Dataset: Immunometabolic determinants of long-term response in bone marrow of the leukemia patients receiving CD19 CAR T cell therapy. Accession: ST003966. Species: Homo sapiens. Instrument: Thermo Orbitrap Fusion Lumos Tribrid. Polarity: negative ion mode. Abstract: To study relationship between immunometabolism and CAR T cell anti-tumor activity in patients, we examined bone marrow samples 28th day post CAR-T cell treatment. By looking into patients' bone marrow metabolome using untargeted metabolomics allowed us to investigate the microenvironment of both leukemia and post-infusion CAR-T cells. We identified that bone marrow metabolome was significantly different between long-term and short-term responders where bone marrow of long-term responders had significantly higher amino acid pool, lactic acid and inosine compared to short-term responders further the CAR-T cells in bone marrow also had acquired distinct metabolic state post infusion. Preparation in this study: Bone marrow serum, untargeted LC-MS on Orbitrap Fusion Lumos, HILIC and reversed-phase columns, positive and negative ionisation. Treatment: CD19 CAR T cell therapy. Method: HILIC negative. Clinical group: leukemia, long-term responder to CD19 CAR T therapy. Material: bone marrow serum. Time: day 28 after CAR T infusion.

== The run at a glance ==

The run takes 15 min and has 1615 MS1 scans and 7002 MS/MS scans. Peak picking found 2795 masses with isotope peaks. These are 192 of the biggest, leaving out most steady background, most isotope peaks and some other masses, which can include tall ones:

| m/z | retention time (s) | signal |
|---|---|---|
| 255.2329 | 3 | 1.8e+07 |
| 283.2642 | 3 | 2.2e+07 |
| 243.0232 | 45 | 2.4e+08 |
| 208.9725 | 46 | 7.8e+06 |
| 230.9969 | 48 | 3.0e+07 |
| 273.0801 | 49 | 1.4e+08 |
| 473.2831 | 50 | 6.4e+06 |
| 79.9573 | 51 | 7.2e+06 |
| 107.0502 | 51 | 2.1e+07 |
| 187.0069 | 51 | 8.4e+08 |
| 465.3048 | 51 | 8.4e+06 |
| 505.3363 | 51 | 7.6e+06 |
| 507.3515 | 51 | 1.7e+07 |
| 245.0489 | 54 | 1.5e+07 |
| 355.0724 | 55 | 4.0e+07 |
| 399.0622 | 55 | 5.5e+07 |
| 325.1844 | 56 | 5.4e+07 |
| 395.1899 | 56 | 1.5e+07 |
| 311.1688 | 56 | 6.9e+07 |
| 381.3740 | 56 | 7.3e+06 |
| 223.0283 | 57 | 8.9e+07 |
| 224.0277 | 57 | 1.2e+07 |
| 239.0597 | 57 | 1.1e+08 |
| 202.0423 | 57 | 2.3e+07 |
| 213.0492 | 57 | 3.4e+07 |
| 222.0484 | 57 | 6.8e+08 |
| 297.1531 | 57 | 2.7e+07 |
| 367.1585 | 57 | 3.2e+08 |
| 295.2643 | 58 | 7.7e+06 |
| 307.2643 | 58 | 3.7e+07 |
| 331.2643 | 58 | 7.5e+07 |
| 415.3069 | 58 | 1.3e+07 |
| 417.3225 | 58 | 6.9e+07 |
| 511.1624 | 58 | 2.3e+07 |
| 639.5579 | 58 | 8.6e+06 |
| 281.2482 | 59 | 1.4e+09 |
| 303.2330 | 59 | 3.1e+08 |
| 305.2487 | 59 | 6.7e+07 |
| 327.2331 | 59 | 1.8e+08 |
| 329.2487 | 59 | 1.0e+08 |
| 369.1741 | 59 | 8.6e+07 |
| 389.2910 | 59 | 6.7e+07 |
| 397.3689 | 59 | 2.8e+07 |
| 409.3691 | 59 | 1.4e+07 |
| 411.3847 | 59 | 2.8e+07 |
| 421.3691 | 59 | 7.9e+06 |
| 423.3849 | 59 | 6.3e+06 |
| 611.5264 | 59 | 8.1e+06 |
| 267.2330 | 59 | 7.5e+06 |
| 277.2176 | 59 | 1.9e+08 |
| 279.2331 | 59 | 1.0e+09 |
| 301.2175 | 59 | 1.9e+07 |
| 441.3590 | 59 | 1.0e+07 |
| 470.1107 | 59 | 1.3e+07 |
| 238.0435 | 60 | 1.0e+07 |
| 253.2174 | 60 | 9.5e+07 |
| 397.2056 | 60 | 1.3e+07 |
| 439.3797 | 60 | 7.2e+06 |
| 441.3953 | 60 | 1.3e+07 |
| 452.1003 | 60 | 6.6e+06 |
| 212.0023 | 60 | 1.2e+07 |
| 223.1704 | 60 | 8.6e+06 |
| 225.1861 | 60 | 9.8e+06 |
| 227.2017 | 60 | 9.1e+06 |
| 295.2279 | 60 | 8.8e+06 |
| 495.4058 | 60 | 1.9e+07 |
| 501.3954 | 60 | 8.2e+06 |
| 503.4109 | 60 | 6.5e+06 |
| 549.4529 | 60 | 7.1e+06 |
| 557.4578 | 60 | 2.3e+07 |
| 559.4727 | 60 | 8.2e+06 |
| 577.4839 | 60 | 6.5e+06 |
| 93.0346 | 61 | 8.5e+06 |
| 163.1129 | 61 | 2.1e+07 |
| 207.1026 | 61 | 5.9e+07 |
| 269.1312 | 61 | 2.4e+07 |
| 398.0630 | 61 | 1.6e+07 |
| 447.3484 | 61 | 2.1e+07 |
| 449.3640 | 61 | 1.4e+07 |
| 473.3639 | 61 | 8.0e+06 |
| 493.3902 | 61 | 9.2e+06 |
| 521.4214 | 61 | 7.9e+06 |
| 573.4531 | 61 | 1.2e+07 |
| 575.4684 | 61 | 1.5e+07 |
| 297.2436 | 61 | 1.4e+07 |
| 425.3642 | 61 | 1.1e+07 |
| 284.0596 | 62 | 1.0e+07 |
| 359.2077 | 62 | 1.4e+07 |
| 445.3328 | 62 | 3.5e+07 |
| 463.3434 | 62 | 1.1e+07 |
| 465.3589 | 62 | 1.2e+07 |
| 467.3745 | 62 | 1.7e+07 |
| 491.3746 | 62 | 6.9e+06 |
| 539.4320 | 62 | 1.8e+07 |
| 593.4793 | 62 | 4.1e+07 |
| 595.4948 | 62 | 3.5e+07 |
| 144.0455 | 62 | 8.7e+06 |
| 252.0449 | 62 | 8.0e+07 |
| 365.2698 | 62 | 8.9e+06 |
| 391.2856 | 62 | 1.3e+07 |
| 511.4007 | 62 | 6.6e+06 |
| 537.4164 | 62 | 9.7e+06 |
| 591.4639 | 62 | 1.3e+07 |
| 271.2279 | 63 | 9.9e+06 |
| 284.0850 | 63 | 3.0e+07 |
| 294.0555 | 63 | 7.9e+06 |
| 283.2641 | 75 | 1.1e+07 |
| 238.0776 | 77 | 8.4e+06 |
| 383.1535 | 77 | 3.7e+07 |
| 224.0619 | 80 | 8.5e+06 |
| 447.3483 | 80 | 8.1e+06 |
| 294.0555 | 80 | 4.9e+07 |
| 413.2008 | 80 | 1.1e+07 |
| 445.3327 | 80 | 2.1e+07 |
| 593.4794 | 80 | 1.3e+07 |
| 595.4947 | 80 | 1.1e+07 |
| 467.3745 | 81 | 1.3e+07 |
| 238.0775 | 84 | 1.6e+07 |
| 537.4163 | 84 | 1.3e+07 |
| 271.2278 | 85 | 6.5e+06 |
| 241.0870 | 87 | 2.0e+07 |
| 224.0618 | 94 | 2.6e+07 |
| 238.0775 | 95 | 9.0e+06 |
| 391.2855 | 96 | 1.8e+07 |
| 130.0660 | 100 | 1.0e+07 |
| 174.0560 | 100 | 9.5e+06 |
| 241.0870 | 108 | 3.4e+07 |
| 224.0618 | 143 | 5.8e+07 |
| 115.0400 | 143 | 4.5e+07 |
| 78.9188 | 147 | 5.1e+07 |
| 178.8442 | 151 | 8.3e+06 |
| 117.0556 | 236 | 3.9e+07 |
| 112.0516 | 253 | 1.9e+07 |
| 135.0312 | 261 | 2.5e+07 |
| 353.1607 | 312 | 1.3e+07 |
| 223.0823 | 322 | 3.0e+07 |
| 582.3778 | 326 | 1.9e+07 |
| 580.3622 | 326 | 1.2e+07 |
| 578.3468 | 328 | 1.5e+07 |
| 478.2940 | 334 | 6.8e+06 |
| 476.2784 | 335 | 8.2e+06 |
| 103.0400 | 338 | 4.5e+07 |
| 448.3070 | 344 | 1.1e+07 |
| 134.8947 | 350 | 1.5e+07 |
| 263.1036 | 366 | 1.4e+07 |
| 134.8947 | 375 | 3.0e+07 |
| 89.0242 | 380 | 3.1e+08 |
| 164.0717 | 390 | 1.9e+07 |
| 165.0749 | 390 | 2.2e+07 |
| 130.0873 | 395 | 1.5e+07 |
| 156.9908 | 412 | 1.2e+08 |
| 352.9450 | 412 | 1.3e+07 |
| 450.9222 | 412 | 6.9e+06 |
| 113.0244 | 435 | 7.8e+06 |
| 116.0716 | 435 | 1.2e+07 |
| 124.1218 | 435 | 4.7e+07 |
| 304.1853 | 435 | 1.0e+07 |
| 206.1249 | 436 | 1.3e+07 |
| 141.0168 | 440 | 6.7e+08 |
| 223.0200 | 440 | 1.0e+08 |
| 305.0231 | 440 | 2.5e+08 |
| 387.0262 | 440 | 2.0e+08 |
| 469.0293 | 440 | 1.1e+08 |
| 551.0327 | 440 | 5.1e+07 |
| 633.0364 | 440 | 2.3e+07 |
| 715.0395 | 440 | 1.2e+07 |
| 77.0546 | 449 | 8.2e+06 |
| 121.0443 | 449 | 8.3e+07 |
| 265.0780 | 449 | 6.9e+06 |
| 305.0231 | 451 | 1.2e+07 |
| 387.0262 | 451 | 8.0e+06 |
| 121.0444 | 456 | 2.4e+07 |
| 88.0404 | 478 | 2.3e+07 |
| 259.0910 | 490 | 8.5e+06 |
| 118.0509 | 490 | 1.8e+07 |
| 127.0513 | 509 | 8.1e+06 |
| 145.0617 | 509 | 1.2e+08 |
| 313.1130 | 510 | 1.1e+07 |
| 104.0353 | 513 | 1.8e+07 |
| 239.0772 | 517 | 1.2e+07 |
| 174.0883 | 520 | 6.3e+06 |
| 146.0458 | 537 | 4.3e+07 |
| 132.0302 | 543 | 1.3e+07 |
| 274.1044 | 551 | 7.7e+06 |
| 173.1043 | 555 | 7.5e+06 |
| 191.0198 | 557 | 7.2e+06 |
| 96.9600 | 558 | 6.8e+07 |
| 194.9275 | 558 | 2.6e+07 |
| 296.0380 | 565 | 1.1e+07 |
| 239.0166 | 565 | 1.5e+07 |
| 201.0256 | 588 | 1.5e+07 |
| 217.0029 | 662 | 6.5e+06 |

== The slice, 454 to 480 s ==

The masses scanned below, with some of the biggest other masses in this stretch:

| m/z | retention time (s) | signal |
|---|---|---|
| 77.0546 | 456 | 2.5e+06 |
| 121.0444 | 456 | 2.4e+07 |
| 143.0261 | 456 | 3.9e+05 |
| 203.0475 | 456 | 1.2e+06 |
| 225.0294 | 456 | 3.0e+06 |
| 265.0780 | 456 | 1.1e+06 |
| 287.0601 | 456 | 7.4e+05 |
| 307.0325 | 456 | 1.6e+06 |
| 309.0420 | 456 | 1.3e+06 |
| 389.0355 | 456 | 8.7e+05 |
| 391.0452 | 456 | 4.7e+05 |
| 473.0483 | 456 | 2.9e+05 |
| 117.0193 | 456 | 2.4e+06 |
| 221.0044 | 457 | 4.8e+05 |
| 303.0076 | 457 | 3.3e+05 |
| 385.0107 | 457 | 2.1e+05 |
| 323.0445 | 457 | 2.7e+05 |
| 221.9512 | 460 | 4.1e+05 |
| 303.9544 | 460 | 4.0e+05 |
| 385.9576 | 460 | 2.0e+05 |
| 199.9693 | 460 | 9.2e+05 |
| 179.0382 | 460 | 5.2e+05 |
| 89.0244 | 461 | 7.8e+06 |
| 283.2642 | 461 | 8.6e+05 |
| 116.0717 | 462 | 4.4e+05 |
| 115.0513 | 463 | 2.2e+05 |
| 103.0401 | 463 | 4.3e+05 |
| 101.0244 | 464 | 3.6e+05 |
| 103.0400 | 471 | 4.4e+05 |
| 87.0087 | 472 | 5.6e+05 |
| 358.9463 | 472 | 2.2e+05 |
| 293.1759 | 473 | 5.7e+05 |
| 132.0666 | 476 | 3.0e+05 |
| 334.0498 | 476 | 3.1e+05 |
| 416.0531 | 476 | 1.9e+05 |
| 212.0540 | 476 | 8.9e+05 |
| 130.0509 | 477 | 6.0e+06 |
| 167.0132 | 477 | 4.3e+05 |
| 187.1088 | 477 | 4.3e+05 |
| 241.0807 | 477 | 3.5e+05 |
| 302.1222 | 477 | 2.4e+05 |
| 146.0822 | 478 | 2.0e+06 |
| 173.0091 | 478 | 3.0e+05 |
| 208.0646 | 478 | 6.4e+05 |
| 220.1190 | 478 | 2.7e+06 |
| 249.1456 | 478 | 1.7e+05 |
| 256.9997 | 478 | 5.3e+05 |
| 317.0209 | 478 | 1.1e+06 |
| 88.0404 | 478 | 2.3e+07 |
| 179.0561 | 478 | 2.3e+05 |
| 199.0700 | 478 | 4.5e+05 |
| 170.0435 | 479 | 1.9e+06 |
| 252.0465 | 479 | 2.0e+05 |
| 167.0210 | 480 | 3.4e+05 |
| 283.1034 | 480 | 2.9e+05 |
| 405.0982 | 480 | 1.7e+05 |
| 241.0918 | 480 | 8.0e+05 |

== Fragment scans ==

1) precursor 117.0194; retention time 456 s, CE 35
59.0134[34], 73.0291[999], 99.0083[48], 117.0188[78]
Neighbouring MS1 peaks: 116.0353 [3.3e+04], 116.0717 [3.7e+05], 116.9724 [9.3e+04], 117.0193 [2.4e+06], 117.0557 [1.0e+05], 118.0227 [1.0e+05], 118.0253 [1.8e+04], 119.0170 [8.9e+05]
Ion formula C4H5O4-; adduct and structure open.
Peaks:
117.0188: C4H5O4- precursor
99.0083: C4H3O3- loss of H2O
73.0291: C3H5O2- loss of CO2

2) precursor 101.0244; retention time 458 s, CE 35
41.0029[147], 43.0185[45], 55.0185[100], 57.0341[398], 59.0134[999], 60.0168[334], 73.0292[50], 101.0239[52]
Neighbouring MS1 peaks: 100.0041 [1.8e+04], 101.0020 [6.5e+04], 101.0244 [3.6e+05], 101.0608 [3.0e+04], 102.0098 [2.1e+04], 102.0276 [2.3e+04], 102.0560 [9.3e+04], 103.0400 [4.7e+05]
Ion formula C4H5O3-; adduct and structure open.
Peaks:
101.0239: C4H5O3- precursor
73.0292: C3H5O2- loss of CO
59.0134: C2H3O2- loss of C2H2O
57.0341: C3H5O- loss of CO2
55.0185: C3H3O- loss of CH2O2
43.0185: C2H3O- loss of C2H2O2
41.0029: C2HO- loss of C2H4O2

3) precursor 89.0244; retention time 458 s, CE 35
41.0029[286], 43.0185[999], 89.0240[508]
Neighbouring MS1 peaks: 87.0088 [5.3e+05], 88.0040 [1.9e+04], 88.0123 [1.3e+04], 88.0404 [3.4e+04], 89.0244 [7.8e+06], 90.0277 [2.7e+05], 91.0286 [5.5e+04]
Ion formula C3H5O3-; adduct and structure open.
Peaks:
89.0240: C3H5O3- precursor
43.0185: C2H3O- loss of CH2O2
41.0029: C2HO- loss of CH4O2

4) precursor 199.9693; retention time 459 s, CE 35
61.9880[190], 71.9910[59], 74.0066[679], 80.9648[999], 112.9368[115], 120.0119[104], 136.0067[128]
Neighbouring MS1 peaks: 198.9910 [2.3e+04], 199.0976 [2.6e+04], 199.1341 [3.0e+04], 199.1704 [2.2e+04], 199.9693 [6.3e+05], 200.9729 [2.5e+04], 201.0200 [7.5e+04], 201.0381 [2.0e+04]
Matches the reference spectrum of Cysteine-S-sulfate. Formula C3H7NO5S2, ion [M-H]-, structure NC(CSS(=O)(=O)O)C(=O)O. Regioisomers cannot be ruled out by MS2. (Organic acids and derivatives > Carboxylic acids and derivatives).
Peaks:
136.0067: C3H6NO3S- loss of O2S
120.0119: C3H6NO2S- loss of SO3
112.9368: HO3S2- loss of C3H5NO2
80.9648: HO3S- loss of C3H5NO2S
74.0066: C2H4NS- loss of CH2O5S

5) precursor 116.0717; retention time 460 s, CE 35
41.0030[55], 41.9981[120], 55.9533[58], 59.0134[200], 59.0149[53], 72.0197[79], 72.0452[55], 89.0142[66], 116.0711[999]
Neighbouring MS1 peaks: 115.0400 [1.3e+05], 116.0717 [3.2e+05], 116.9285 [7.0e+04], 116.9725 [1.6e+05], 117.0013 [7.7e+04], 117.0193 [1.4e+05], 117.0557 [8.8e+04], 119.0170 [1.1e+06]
C5H10NO2-; most likely C5H11NO2 as [M-H]-. No structure assigned. Likely class: Carboxylic acids and derivatives.
Peaks:
116.0711: C5H10NO2- precursor
72.0452: C3H6NO- loss of C2H4O
59.0134: C2H3O2- loss of C3H7N
41.9981: CNO- loss of C4H10O
41.0030: C2HO- loss of C3H9NO

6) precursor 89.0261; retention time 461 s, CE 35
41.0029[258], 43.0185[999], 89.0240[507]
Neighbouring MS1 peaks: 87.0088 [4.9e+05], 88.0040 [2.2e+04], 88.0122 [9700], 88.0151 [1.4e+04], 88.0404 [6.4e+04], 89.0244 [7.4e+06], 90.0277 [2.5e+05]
Ion formula C3H5O3-; adduct and structure open.
Peaks:
89.0240: C3H5O3- precursor
43.0185: C2H3O- loss of CH2O2
41.0029: C2HO- loss of CH4O2

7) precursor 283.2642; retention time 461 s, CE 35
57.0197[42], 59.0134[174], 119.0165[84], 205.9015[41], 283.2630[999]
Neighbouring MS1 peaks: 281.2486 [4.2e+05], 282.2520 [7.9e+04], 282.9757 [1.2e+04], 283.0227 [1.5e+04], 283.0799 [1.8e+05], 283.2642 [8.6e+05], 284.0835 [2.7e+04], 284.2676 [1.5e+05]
Ion formula C18H35O2-; adduct and structure open.
Peaks:
283.2630: C18H35O2- precursor
59.0134: C2H3O2-

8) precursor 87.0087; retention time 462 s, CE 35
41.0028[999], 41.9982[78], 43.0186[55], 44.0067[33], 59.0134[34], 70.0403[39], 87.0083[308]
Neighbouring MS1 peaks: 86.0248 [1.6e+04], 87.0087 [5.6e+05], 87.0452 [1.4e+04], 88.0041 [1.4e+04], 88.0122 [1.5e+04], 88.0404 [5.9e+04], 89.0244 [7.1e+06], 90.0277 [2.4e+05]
Ion formula C3H3O3-; adduct and structure open.
Peaks:
87.0083: C3H3O3- precursor
43.0186: C2H3O- loss of CO2
41.0028: C2HO- loss of CH2O2

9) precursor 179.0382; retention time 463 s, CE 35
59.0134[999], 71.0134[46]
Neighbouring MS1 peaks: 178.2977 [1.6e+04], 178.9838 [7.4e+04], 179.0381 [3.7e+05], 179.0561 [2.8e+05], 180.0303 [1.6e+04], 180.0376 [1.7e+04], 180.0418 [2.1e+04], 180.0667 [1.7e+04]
C6H11O4S-; most likely C6H12O4S as [M-H]-. No structure assigned. Likely class: Organooxygen compounds.
Peaks:
71.0134: C3H3O2- loss of C3H8O2S
59.0134: C2H3O2- loss of C4H8O2S

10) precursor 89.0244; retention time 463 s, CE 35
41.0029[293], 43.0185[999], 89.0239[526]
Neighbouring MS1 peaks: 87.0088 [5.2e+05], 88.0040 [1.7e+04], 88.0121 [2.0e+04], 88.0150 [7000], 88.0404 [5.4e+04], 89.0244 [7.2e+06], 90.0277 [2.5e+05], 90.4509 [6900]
Ion formula C3H5O3-; adduct and structure open.
Peaks:
89.0239: C3H5O3- precursor
43.0185: C2H3O- loss of CH2O2
41.0029: C2HO- loss of CH4O2

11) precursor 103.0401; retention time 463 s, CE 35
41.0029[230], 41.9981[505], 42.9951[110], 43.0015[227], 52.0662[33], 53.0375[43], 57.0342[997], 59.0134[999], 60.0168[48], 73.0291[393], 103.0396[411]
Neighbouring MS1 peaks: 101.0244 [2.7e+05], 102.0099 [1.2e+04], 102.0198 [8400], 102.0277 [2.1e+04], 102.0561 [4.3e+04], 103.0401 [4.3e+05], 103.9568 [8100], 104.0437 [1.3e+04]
Ion formula C4H7O3-; adduct and structure open.
Peaks:
103.0396: C4H7O3- precursor
73.0291: C3H5O2- loss of CH2O
59.0134: C2H3O2- loss of C2H4O
57.0342: C3H5O- loss of CH2O2
41.0029: C2HO- loss of C2H6O2

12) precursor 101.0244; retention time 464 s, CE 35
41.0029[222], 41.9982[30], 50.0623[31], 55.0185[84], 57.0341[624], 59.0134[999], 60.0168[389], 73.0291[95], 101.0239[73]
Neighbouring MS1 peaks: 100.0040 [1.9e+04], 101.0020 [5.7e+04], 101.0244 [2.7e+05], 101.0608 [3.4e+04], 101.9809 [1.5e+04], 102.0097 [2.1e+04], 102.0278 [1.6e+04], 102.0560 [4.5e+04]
Ion formula C4H5O3-; adduct and structure open.
Peaks:
101.0239: C4H5O3- precursor
73.0291: C3H5O2- loss of CO
59.0134: C2H3O2- loss of C2H2O
57.0341: C3H5O- loss of CO2
55.0185: C3H3O- loss of CH2O2
41.0029: C2HO- loss of C2H4O2

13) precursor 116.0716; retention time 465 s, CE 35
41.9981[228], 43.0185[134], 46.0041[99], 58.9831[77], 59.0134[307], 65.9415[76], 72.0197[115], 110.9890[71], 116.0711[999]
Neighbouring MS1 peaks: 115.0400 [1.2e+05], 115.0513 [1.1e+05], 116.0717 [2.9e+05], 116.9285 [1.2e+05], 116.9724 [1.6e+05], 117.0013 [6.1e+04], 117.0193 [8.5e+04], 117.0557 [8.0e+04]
C5H10NO2-; most likely C5H11NO2 as [M-H]-. No structure assigned. Likely class: Carboxylic acids and derivatives.
Chance of each structure for C5H11NO2 [M-H]-:
4% 3-amino-3-methylbutanoate, CC(C)(N)CC(=O)O
4% 3-ammoniopentanoate, CCC(N)CC(=O)O
3% 3-(dimethylazaniumyl)propanoate, CN(C)CCC(=O)O
89% other
Peaks:
116.0711: C5H10NO2- precursor
59.0134: C2H3O2- loss of C3H7N
43.0185: C2H3O- loss of C3H7NO
41.9981: CNO- loss of C4H10O

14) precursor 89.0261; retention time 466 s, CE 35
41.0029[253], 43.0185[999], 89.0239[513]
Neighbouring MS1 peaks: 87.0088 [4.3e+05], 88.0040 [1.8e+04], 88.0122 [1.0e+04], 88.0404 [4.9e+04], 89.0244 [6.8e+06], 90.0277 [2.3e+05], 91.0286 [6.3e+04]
Ion formula C3H5O3-; adduct and structure open.
Peaks:
89.0239: C3H5O3- precursor
43.0185: C2H3O- loss of CH2O2
41.0029: C2HO- loss of CH4O2

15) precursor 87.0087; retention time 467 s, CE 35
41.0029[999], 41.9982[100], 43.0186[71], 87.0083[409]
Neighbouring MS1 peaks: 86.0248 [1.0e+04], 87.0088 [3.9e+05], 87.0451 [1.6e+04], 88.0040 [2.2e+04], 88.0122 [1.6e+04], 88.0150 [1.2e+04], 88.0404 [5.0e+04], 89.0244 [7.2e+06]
Ion formula C3H3O3-; adduct and structure open.
Peaks:
87.0083: C3H3O3- precursor
43.0186: C2H3O- loss of CO2
41.0029: C2HO- loss of CH2O2

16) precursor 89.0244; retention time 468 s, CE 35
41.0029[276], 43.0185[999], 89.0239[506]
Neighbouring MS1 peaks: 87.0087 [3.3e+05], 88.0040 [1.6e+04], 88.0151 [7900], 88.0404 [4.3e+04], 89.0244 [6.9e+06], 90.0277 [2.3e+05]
Ion formula C3H5O3-; adduct and structure open.
Peaks:
89.0239: C3H5O3- precursor
43.0185: C2H3O- loss of CH2O2
41.0029: C2HO- loss of CH4O2

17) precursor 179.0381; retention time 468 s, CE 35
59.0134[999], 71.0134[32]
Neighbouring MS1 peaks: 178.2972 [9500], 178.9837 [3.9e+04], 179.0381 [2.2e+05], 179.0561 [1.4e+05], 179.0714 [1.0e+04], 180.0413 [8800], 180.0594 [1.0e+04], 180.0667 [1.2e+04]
C6H11O4S-; most likely C6H12O4S as [M-H]-. No structure assigned. Likely class: Organooxygen compounds.
Peaks:
59.0134: C2H3O2- loss of C4H8O2S

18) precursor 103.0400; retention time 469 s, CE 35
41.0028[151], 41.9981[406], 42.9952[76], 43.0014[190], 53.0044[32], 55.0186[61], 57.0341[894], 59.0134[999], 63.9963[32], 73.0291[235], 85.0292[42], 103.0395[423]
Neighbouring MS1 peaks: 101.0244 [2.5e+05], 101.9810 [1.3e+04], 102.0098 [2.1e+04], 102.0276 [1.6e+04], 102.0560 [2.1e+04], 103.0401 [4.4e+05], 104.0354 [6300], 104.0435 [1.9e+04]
Ion formula C4H7O3-; adduct and structure open.
Peaks:
103.0395: C4H7O3- precursor
85.0292: C4H5O2- loss of H2O
73.0291: C3H5O2- loss of CH2O
59.0134: C2H3O2- loss of C2H4O
57.0341: C3H5O- loss of CH2O2
55.0186: C3H3O- loss of CH4O2
41.0028: C2HO- loss of C2H6O2

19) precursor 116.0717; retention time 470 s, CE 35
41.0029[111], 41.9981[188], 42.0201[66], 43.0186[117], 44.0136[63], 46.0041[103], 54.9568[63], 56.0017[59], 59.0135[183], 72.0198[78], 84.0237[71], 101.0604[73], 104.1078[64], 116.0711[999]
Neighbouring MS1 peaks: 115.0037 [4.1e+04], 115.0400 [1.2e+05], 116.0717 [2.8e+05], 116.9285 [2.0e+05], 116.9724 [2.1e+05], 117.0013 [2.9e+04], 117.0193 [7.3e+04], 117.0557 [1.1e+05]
C5H10NO2-; most likely C5H11NO2 as [M-H]-. No structure assigned.
Peaks:
116.0711: C5H10NO2- precursor
59.0135: C2H3O2- loss of C3H7N
44.0136: CH2NO- loss of C4H8O
43.0186: C2H3O- loss of C3H7NO
41.9981: CNO- loss of C4H10O
41.0029: C2HO- loss of C3H9NO

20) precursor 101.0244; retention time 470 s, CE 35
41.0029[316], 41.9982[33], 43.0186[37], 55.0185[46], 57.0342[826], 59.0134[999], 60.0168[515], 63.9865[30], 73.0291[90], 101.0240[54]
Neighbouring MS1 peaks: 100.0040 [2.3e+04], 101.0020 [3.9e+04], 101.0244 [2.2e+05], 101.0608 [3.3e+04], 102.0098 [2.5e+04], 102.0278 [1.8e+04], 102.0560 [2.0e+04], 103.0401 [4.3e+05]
Ion formula C4H5O3-; adduct and structure open.
Peaks:
101.0240: C4H5O3- precursor
73.0291: C3H5O2- loss of CO
59.0134: C2H3O2- loss of C2H2O
57.0342: C3H5O- loss of CO2
55.0185: C3H3O- loss of CH2O2
41.0029: C2HO- loss of C2H4O2

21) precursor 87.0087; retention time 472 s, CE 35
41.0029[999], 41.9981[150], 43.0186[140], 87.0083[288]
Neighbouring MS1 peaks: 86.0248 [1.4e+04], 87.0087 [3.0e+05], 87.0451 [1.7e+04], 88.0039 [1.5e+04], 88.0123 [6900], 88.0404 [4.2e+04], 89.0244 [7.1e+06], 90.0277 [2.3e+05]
Ion formula C3H3O3-; adduct and structure open.
Peaks:
87.0083: C3H3O3- precursor
43.0186: C2H3O- loss of CO2
41.0029: C2HO- loss of CH2O2

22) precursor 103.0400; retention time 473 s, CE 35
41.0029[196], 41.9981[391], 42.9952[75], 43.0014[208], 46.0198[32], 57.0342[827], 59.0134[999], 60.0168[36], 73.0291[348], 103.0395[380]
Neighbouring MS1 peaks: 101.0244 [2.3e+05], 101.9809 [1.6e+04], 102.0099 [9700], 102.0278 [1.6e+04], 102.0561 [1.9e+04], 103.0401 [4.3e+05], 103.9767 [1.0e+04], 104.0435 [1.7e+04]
Ion formula C4H7O3-; adduct and structure open.
Peaks:
103.0395: C4H7O3- precursor
73.0291: C3H5O2- loss of CH2O
59.0134: C2H3O2- loss of C2H4O
57.0342: C3H5O- loss of CH2O2
41.0029: C2HO- loss of C2H6O2

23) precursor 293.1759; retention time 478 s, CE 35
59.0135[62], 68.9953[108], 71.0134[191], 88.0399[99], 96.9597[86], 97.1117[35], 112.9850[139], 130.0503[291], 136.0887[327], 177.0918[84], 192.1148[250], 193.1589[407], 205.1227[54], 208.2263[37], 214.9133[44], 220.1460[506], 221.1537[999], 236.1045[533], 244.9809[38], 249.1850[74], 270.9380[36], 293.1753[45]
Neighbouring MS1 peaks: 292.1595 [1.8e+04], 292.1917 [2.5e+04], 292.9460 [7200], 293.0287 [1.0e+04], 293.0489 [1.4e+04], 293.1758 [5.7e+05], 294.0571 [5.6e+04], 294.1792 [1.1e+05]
Ion formula C17H25O4-; adduct and structure open. Likely class: Prenol lipids.
Peaks:
293.1753: C17H25O4- precursor
249.1850: C16H25O2- loss of CO2
236.1045: C13H16O4-•
221.1537: C14H21O2- loss of C3H4O2
220.1460: C14H20O2-•
205.1227: C13H17O2- loss of C4H8O2
193.1589: C13H21O- loss of C4H4O3
192.1148: C12H16O2-•
177.0918: C11H13O2- loss of C6H12O2
136.0887: C9H12O-•
71.0134: C3H3O2-
59.0135: C2H3O2-

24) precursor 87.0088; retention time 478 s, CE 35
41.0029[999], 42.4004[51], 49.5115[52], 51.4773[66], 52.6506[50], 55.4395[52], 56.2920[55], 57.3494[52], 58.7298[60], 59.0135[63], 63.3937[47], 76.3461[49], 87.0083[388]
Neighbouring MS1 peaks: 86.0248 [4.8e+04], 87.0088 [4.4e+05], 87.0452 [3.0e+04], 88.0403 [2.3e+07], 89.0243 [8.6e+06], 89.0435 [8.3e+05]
Ion formula C3H3O3-; adduct and structure open. A better scan would help confirm this.
Peaks:
87.0083: C3H3O3- precursor
59.0135: C2H3O2- loss of CO
41.0029: C2HO- loss of CH2O2

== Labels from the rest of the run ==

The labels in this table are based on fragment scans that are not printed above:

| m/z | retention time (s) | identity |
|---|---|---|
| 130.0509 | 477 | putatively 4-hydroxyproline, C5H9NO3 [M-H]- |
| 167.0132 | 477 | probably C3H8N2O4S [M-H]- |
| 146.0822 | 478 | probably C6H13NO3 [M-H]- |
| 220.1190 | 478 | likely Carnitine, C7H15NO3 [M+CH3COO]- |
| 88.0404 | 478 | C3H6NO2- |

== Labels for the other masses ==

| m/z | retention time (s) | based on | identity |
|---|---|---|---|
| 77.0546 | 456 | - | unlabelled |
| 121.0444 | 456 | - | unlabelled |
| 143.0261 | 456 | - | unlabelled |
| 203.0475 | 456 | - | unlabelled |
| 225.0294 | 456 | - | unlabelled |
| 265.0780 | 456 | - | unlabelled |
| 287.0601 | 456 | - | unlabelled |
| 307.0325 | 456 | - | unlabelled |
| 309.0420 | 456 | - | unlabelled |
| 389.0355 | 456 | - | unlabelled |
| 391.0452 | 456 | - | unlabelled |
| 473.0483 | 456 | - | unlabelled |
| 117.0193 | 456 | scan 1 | C4H5O4- |
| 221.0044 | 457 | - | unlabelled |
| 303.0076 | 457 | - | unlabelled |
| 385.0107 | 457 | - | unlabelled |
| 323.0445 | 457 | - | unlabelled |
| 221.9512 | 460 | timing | probably [M+Na-2H]- of the molecule that gives 199.9693 (putatively Cysteine-S-sulfate) |
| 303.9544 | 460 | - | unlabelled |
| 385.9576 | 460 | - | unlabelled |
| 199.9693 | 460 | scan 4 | putatively Cysteine-S-sulfate, C3H7NO5S2 [M-H]- |
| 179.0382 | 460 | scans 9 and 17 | probably C6H12O4S [M-H]- |
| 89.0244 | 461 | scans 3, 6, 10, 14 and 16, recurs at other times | C3H5O3- (perhaps background, or a peak's tail) |
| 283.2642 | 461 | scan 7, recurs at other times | C18H35O2- (perhaps background, or a peak's tail) |
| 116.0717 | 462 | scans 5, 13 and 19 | probably C5H11NO2 [M-H]- |
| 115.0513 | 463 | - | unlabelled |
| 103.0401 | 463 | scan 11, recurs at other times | C4H7O3- (perhaps background, or a peak's tail) |
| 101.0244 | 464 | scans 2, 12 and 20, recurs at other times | C4H5O3- (perhaps background, or a peak's tail) |
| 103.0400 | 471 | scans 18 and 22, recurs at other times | C4H7O3- (perhaps background, or a peak's tail) |
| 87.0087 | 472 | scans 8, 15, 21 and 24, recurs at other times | C3H3O3- (perhaps background, or a peak's tail) |
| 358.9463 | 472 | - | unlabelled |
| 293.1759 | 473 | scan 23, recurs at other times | C17H25O4- (perhaps background, or a peak's tail) |
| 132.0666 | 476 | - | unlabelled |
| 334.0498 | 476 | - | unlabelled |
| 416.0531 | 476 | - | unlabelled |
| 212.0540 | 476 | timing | probably [M-H+CH3COONa]- of the molecule that gives 130.0509 (putatively 4-hydroxyproline) |
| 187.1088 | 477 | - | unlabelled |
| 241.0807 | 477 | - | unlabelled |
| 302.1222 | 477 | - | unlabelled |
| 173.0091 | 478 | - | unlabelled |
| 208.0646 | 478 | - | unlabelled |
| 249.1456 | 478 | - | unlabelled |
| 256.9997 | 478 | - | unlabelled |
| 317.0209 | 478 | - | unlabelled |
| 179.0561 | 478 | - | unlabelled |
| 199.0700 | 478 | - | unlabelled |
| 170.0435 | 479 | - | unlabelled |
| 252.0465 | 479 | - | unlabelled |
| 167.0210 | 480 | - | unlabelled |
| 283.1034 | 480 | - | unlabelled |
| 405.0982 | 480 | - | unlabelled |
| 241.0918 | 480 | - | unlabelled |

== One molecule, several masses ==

- At 460 s, 2 masses probably come from one molecule, putatively Cysteine-S-sulfate (C3H7NO5S2): 199.9693 [M-H]- and 221.9512 [M+Na-2H]-.
- At 477 s, 2 masses probably come from one molecule, putatively 4-hydroxyproline (C5H9NO3): 130.0509 [M-H]- and 212.0540 [M-H+CH3COONa]-.